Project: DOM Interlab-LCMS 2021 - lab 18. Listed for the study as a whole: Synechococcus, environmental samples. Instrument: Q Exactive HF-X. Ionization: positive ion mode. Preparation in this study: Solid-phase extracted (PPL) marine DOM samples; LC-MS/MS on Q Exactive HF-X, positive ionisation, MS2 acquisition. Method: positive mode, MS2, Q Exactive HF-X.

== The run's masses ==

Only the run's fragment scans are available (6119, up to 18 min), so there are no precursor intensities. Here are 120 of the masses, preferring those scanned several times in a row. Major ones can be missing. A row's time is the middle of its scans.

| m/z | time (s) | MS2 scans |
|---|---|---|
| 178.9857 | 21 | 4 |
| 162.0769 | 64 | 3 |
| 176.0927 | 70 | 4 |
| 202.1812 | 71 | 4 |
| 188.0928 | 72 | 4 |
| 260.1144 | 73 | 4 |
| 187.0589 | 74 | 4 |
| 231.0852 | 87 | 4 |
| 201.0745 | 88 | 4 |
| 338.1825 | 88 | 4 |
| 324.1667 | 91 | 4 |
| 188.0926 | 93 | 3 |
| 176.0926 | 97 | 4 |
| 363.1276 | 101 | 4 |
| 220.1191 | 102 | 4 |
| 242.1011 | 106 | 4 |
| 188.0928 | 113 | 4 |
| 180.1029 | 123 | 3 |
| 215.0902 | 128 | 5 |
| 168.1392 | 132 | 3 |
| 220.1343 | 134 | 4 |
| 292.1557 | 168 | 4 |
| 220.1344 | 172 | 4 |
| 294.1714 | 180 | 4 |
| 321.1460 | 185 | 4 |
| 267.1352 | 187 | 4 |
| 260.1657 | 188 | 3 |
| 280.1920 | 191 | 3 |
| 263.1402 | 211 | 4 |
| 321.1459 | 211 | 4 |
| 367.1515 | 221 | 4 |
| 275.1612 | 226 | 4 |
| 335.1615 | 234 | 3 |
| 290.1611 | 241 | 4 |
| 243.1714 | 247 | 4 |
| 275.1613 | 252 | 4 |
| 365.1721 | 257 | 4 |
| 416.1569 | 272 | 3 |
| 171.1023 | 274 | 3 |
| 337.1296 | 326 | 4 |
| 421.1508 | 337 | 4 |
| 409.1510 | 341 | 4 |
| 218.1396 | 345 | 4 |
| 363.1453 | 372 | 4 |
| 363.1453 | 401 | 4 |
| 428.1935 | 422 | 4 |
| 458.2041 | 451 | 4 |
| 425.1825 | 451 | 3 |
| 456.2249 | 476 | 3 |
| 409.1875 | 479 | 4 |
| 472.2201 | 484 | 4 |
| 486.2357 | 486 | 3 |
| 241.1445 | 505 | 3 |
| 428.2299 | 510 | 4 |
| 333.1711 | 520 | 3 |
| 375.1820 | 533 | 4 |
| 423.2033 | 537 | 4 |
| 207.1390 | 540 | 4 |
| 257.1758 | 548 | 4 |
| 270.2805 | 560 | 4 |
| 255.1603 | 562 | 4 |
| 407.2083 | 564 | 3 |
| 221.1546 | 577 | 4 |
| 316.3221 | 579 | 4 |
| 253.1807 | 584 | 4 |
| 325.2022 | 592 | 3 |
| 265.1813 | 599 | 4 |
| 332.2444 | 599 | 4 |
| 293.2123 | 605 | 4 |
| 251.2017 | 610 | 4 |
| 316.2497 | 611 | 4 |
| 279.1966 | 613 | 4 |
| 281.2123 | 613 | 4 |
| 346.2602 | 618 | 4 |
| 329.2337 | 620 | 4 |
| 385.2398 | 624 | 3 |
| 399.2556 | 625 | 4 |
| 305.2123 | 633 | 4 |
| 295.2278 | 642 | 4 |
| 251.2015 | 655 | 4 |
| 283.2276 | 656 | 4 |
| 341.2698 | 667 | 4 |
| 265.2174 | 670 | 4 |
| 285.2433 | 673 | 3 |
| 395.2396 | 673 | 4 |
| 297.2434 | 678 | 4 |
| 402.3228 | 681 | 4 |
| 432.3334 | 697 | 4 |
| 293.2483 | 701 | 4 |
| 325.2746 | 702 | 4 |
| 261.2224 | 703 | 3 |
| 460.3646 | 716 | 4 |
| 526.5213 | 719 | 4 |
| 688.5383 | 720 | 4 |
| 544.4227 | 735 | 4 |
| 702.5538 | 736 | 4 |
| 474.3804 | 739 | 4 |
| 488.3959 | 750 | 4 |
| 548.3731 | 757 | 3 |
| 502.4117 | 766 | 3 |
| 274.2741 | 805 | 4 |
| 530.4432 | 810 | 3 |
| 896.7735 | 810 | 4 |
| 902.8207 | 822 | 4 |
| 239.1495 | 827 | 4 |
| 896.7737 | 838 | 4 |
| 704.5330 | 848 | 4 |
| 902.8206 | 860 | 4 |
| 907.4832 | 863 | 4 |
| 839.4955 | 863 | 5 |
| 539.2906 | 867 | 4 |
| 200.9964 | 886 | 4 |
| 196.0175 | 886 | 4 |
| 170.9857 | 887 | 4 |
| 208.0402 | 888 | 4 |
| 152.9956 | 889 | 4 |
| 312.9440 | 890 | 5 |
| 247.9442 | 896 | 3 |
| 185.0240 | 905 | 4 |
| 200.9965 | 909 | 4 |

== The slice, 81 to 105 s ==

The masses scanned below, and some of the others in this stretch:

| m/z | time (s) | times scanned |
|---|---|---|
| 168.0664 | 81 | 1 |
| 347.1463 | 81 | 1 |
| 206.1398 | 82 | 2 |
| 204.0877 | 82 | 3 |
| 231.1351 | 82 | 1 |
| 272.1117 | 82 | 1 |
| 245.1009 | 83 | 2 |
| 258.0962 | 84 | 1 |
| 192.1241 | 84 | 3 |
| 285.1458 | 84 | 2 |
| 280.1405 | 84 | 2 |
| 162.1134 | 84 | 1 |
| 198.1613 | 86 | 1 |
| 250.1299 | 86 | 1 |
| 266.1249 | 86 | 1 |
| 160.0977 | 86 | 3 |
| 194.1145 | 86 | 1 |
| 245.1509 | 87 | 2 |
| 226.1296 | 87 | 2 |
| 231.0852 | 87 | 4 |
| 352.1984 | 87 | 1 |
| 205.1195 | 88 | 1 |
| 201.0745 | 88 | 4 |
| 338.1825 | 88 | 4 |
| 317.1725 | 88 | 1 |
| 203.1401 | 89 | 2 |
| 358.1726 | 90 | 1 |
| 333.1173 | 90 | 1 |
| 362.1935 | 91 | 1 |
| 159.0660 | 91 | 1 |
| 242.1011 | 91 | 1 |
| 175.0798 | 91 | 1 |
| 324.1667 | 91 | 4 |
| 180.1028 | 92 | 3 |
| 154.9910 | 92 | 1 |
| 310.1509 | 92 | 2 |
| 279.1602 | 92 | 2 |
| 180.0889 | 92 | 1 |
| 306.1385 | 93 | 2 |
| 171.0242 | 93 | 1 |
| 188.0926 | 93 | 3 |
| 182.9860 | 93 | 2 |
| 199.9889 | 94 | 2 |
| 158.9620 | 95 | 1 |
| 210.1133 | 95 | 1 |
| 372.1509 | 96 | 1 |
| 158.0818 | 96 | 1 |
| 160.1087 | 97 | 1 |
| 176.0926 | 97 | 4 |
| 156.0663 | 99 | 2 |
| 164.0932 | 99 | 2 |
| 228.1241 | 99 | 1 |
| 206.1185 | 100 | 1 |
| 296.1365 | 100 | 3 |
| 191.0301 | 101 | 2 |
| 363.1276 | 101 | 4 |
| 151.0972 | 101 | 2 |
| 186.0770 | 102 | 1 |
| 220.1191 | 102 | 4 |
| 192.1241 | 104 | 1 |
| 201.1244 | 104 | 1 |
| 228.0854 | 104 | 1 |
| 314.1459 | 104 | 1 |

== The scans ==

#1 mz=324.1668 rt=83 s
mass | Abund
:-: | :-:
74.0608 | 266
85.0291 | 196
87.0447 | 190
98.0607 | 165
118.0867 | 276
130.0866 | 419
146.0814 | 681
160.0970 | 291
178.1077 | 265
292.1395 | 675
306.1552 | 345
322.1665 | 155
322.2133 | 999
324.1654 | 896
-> C13H26NO8+; most likely C13H25NO8 as [M+H]+. No structure assigned. (p = 0.98).
Fragment ions: 74.0608: C3H8NO+; 85.0291: C4H5O2+; 87.0447: C4H7O2+; 98.0607: C5H8NO+; 118.0867: C5H12NO2+; 130.0866: C6H12NO2+; 146.0814: C6H12NO3+; 160.0970: C7H14NO3+; 178.1077: C7H16NO4+; 292.1395: C12H22NO7+ (CH4O lost); 306.1552: C13H24NO7+ (H2O lost); 324.1654: precursor

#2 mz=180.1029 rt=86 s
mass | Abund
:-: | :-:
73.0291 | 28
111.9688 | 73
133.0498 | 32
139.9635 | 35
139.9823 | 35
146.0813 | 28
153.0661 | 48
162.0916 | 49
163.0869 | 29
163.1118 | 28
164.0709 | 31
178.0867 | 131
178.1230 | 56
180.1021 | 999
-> C10H14NO2+; most likely C10H13NO2 as [M+H]+. No structure assigned.

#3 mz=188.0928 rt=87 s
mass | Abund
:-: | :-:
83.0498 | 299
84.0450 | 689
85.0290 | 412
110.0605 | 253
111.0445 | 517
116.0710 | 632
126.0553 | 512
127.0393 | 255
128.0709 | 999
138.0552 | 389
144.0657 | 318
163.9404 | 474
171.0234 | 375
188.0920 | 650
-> Ion formula C8H14NO4+; adduct and structure open. (p = 1.00).
Fragment ions: 83.0498: C5H7O+; 84.0450: C4H6NO+; 85.0290: C4H5O2+; 110.0605: C6H8NO+ (C2H6O3 lost); 111.0445: C6H7O2+ (C2H7NO2 lost); 116.0710: C5H10NO2+ (C3H4O2 lost); 126.0553: C6H8NO2+ (C2H6O2 lost); 127.0393: C6H7O3+ (C2H7NO lost); 128.0709: C6H10NO2+ (C2H4O2 lost); 138.0552: C7H8NO2+; 144.0657: C6H10NO3+ (C2H4O lost); 188.0920: precursor

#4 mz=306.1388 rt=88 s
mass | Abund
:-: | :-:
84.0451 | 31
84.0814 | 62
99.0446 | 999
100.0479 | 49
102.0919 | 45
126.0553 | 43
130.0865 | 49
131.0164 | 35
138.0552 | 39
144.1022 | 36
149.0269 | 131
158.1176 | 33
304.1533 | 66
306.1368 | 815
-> Small ions: 99.0446 C5H7O2+, 84.0814 C5H10N+. Ranked ion formulas (unconfirmed): C13H24NO5S+ 0.50. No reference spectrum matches.

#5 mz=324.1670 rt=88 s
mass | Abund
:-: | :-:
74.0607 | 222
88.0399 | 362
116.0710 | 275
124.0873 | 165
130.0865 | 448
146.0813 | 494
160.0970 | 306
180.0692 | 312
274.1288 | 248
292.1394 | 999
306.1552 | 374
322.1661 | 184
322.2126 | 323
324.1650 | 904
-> C13H26NO8+; most likely C13H25NO8 as [M+H]+. No structure assigned. (p = 0.92).
Fragment ions: 74.0607: C3H8NO+; 88.0399: C3H6NO2+; 116.0710: C5H10NO2+; 130.0865: C6H12NO2+; 146.0813: C6H12NO3+; 160.0970: C7H14NO3+; 274.1288: C12H20NO6+; 292.1394: C12H22NO7+ (CH4O lost); 306.1552: C13H24NO7+ (H2O lost); 324.1650: precursor

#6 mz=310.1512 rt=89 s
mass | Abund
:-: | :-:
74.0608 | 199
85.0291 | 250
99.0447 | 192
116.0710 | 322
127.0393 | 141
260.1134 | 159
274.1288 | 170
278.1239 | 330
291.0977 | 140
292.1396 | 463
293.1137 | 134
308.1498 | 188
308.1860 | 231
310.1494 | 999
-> Ion formula C12H24NO8+; adduct and structure open. (p = 1.00).
Fragment ions: 74.0608: C3H8NO+; 85.0291: C4H5O2+; 99.0447: C5H7O2+; 116.0710: C5H10NO2+; 127.0393: C6H7O3+; 260.1134: C11H18NO6+; 274.1288: C12H20NO6+ (2 H2O lost); 278.1239: C11H20NO7+ (CH4O lost); 292.1396: C12H22NO7+ (H2O lost); 310.1494: precursor

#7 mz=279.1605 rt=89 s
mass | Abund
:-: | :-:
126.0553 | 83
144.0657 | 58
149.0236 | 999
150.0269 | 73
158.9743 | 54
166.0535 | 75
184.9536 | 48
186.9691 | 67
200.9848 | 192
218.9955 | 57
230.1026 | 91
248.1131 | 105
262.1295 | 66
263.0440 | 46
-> C16H23O4+; most likely C16H22O4 as [M+H]+. No structure assigned. (p = 0.75).
Candidates for C16H22O4 [M+H]+, with the chance of each: Dibutyl phthalate, CCCCOC(=O)c1ccccc1C(=O)OCCCC: 9%; Diisobutyl phthalate, CC(C)COC(=O)c1ccccc1C(=O)OCC(C)C: 5%; something else: 86%
Fragment ions: 149.0236: C8H5O3+

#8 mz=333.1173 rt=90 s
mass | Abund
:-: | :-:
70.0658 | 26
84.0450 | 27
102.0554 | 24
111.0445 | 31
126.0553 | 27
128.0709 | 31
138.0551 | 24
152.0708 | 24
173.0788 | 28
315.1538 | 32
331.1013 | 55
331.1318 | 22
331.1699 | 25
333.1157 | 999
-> Small ions: 111.0445 C6H7O2+, 102.0554 C4H8NO2+, 84.0450 C4H6NO+, 70.0658 C4H8N+. No confident formula. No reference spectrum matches.

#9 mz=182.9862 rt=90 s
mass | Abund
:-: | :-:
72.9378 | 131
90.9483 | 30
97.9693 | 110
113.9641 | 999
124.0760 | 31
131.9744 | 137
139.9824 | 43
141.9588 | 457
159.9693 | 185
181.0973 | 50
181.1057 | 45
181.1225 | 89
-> Reads as inorganic or metal-containing ion. (p = 0.80)

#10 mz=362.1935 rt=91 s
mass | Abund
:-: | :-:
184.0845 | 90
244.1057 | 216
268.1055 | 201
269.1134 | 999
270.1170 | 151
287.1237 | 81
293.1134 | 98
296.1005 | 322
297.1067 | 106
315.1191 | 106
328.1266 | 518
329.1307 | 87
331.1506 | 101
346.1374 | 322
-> Likely calcium adduct ion: CaC15H34N2O3S+. (p = 0.67)

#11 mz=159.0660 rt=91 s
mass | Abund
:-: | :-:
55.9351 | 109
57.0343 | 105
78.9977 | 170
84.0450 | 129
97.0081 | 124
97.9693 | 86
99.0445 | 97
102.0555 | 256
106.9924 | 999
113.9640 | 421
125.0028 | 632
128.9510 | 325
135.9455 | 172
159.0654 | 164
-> Ion formula probably C7H11O4+. This ion alone may not settle the call. Much of the strong signal is not assigned to this ion.

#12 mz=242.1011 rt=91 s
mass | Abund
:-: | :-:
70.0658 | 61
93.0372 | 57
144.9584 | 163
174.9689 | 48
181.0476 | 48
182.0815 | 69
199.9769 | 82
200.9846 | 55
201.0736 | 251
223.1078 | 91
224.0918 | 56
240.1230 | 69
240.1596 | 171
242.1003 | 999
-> Ion formula C9H17NNaO5+; adduct and structure open. This ion alone may not settle the call.

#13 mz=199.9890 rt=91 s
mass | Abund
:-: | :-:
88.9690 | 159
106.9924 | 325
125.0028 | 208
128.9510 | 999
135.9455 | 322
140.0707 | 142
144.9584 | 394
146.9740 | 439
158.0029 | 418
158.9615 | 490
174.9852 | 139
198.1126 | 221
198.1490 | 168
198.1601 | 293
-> Likely iron adduct ion: FeC5H8N2O3+. A better scan would help confirm this. (p = 0.92)

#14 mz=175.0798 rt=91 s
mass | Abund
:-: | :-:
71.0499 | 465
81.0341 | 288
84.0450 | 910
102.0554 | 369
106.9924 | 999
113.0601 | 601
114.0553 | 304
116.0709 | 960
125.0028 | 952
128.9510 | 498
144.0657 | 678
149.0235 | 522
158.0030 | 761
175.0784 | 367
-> Small ions: 71.0499 C4H7O+. No confident formula. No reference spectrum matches.

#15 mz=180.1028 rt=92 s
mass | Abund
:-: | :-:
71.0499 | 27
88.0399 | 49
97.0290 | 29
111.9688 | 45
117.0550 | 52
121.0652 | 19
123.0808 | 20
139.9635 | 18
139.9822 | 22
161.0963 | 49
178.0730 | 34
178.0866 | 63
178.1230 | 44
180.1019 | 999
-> C10H14NO2+; most likely C10H13NO2 as [M+H]+. No structure assigned.

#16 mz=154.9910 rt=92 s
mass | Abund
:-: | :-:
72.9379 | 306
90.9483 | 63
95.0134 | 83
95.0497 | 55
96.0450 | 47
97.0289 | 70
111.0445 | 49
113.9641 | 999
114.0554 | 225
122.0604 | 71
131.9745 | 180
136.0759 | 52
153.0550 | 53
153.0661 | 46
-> Likely iron adduct ion: FeC4H7N2O+. (p = 0.88)

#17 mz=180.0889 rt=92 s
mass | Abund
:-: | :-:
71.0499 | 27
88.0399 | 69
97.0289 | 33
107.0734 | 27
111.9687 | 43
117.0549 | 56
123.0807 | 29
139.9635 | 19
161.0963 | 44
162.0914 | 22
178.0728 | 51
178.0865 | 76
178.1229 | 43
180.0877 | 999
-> Small ions: 88.0399 C3H6NO2+, 71.0499 C4H7O+. No confident formula. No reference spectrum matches.

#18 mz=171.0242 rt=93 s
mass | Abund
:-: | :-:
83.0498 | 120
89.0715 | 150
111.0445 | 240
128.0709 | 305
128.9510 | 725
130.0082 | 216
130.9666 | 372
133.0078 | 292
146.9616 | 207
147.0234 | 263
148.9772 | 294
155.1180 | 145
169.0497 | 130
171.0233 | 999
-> Small ions: 111.0445 C6H7O2+, 83.0498 C5H7O+. No confident formula. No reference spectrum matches.

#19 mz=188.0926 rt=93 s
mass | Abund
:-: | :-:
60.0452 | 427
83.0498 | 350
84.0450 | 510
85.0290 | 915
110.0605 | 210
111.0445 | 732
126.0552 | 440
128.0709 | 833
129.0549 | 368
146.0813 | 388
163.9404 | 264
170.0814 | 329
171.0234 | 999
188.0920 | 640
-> Ion formula C8H14NO4+; adduct and structure open. May be an in-source fragment. (p = 1.00).
Fragment ions: 60.0452: C2H6NO+; 83.0498: C5H7O+; 84.0450: C4H6NO+; 85.0290: C4H5O2+; 110.0605: C6H8NO+ (C2H6O3 lost); 111.0445: C6H7O2+ (C2H7NO2 lost); 126.0552: C6H8NO2+ (C2H6O2 lost); 128.0709: C6H10NO2+ (C2H4O2 lost); 129.0549: C6H9O3+ (C2H5NO lost); 146.0813: C6H12NO3+ (C2H2O lost); 170.0814: C8H12NO3+ (H2O lost); 188.0920: precursor

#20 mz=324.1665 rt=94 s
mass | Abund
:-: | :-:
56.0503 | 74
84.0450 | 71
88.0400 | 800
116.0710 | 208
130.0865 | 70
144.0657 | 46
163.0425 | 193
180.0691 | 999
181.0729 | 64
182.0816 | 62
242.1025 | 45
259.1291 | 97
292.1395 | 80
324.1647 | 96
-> C13H26NO8+; most likely C13H25NO8 as [M+H]+. No structure assigned.

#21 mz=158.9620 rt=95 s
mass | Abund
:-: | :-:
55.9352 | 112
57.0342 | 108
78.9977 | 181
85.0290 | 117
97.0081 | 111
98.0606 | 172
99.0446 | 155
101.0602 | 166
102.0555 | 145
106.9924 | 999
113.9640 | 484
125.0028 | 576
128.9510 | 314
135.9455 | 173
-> Mass differences fit CH2O to 128.9510. No confident formula. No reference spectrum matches.

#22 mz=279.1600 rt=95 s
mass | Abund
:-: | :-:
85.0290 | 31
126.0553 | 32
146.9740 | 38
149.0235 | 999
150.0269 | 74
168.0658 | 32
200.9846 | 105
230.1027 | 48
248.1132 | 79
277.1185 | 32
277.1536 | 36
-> Tentatively Dibutyl phthalate, CCCCOC(=O)c1ccccc1C(=O)OCCCC or a related isomer (C16H22O4, [M+H]+). (p = 0.52).
Candidates for C16H22O4 [M+H]+, with the chance of each: Dibutyl phthalate, CCCCOC(=O)c1ccccc1C(=O)OCCCC: 24%; Butyl isobutyl phthalate, CCCCOC(=O)c1ccccc1C(=O)OCC(C)C: 20%; Octyl hydrogen phthalate, CCCCCCCCOC(=O)c1ccccc1C(=O)O: 5%; Diisobutyl phthalate, CC(C)COC(=O)c1ccccc1C(=O)OCC(C)C: 3%; something else: 48%
Fragment ions: 149.0235: C8H5O3+

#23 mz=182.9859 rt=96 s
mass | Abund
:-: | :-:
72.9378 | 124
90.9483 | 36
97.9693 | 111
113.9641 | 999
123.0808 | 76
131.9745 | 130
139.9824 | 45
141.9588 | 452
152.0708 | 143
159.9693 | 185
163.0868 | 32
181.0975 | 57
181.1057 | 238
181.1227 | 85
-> Reads as inorganic or metal-containing ion. (p = 0.80)

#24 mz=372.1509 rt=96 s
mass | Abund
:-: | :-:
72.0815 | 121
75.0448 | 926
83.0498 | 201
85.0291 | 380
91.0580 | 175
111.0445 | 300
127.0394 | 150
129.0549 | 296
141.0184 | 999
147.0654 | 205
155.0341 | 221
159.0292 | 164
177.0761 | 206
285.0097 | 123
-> Tentatively COC1OC(C(=O)O)C(OC2OC(C)C(O)C(O)C2O)C(O)C1O or a related isomer (C13H22O11, [M+NH4]+). (p = 0.51).
Fragment ions: 75.0448: C3H7O2+; 83.0498: C5H7O+; 85.0291: C4H5O2+; 111.0445: C6H7O2+; 127.0394: C6H7O3+; 129.0549: C6H9O3+; 141.0184: C6H5O4+; 147.0654: C6H11O4+; 155.0341: C7H7O4+; 159.0292: C6H7O5+; 177.0761: C7H13O5+

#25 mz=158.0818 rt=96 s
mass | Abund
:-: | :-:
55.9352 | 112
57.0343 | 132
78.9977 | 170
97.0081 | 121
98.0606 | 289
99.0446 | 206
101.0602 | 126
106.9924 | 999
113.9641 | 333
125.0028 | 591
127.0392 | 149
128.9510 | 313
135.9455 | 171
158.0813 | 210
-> C7H12NO3+; most likely C7H11NO3 as [M+H]+. No structure assigned. Much of the strong signal is not assigned to this ion.

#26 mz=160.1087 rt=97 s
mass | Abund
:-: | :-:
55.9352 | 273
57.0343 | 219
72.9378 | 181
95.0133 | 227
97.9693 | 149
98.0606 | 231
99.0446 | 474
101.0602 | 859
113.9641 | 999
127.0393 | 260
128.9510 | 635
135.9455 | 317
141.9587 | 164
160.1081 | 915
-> Ion formula probably C6H14N3O2+. Much of the strong signal is not assigned to this ion.

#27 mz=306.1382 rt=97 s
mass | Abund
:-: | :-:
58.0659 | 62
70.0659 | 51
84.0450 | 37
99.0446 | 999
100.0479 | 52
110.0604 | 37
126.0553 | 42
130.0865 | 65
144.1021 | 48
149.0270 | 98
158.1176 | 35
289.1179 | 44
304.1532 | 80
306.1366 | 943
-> Ranked ion formulas (unconfirmed): C13H24NO5S+ 0.56. Top candidate: [M+H]+ of C13H23NO5S. Under C13H24NO5S+: assigned ions: 149.0270 C5H9O3S+, 144.1021 C7H14NO2+, 130.0865 C6H12NO2+, 126.0553 C6H8NO2+, 99.0446 C5H7O2+, 70.0659 C4H8N+, 58.0659 C3H8N+. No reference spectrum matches.

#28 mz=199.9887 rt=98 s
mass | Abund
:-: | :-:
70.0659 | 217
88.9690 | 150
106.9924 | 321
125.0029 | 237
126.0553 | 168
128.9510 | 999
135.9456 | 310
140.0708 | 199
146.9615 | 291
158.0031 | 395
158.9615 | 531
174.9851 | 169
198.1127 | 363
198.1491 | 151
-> Likely iron adduct ion: FeC5H8N2O3+. A better scan would help confirm this. (p = 0.92)

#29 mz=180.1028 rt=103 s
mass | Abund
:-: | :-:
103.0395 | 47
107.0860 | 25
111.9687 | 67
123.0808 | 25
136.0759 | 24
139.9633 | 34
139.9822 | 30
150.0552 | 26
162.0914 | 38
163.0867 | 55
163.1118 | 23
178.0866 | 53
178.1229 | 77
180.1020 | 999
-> C10H14NO2+; most likely C10H13NO2 as [M+H]+. No structure assigned.

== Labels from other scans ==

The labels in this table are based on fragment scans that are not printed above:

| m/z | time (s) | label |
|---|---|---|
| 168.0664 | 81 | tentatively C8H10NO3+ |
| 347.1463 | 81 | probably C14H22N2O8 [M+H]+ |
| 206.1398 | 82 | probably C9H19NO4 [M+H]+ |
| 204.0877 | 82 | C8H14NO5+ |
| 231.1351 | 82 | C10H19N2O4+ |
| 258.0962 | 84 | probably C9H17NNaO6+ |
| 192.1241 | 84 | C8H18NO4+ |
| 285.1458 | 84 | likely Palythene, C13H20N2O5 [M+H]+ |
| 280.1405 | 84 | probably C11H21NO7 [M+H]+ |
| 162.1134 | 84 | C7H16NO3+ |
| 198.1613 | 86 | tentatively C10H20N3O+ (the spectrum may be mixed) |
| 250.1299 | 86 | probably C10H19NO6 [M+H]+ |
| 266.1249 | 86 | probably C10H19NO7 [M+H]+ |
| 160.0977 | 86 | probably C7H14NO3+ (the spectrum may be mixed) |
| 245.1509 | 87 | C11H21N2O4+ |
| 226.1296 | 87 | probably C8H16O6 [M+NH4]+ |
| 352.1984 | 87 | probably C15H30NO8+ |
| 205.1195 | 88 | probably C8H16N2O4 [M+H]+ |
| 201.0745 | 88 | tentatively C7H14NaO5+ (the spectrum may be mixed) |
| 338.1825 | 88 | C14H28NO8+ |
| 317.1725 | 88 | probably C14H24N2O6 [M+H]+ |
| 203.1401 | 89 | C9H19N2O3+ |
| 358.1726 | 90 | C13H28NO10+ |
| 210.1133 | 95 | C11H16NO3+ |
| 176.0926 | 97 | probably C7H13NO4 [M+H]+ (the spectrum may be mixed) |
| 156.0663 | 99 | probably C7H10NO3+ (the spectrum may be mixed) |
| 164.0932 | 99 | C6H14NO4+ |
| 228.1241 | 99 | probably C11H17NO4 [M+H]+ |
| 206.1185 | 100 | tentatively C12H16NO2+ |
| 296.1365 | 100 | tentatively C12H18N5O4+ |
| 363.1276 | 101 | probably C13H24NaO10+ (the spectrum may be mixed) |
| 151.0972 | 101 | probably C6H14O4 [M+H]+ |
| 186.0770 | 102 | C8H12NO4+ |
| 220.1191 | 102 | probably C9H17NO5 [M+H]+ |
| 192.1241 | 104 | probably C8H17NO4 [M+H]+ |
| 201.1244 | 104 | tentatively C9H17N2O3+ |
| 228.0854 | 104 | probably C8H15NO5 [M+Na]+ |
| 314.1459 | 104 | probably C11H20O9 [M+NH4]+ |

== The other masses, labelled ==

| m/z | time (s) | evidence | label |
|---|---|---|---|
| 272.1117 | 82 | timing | probably [M+Na]+ of the molecule that gives 250.1299 (C10H19NO6) |
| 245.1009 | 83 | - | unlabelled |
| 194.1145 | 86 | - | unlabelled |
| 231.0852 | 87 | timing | probably [M+Na]+ of the molecule that gives 226.1296 (C8H16O6) |
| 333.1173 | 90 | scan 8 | unlabelled |
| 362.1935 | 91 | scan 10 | probably a calcium adduct ion |
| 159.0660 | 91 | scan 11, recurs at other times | tentatively C7H11O4+ (the spectrum may be mixed) (perhaps background, or a peak's tail) |
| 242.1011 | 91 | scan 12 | probably C9H17NNaO5+ |
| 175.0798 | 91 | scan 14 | unlabelled |
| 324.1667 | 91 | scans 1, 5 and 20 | probably C13H25NO8 [M+H]+ |
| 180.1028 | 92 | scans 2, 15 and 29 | probably C10H13NO2 [M+H]+ |
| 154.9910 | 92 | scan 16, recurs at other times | probably an iron adduct ion (perhaps background, or a peak's tail) |
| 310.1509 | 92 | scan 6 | C12H24NO8+ |
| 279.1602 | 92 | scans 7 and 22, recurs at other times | tentatively Dibutyl phthalate or an isomer, C16H22O4 [M+H]+, usually a lab contaminant (perhaps background, or a peak's tail) |
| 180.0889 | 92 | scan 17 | unlabelled |
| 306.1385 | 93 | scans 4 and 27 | unlabelled |
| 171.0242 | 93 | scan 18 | unlabelled |
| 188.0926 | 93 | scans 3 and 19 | C8H14NO4+ |
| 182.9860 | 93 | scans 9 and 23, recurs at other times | probably an inorganic or metal-containing ion (perhaps background, or a peak's tail) |
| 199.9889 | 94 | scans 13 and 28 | probably an iron adduct ion |
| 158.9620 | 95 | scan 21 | unlabelled |
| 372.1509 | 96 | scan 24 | tentatively COC1OC(C(=O)O)C(OC2OC(C)C(O)C(O)C2O)C(O)C1O or an isomer, C13H22O11 [M+NH4]+ |
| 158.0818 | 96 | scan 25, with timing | probably [M+H-H2O]+ of the molecule that gives 176.0926 (C7H13NO4) |
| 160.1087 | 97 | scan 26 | tentatively C6H14N3O2+ (the spectrum may be mixed) |
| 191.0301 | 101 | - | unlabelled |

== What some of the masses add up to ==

- At 86 s, 2 masses probably come from one molecule, C10H19NO6: 250.1299 [M+H]+ and 272.1117 [M+Na]+.
- At 87 s, 2 masses probably come from one molecule, C8H16O6: 226.1296 [M+NH4]+ and 231.0852 [M+Na]+.
- At 97 s, 2 masses probably come from one molecule, C7H13NO4: 176.0926 [M+H]+ and 158.0818 [M+H-H2O]+.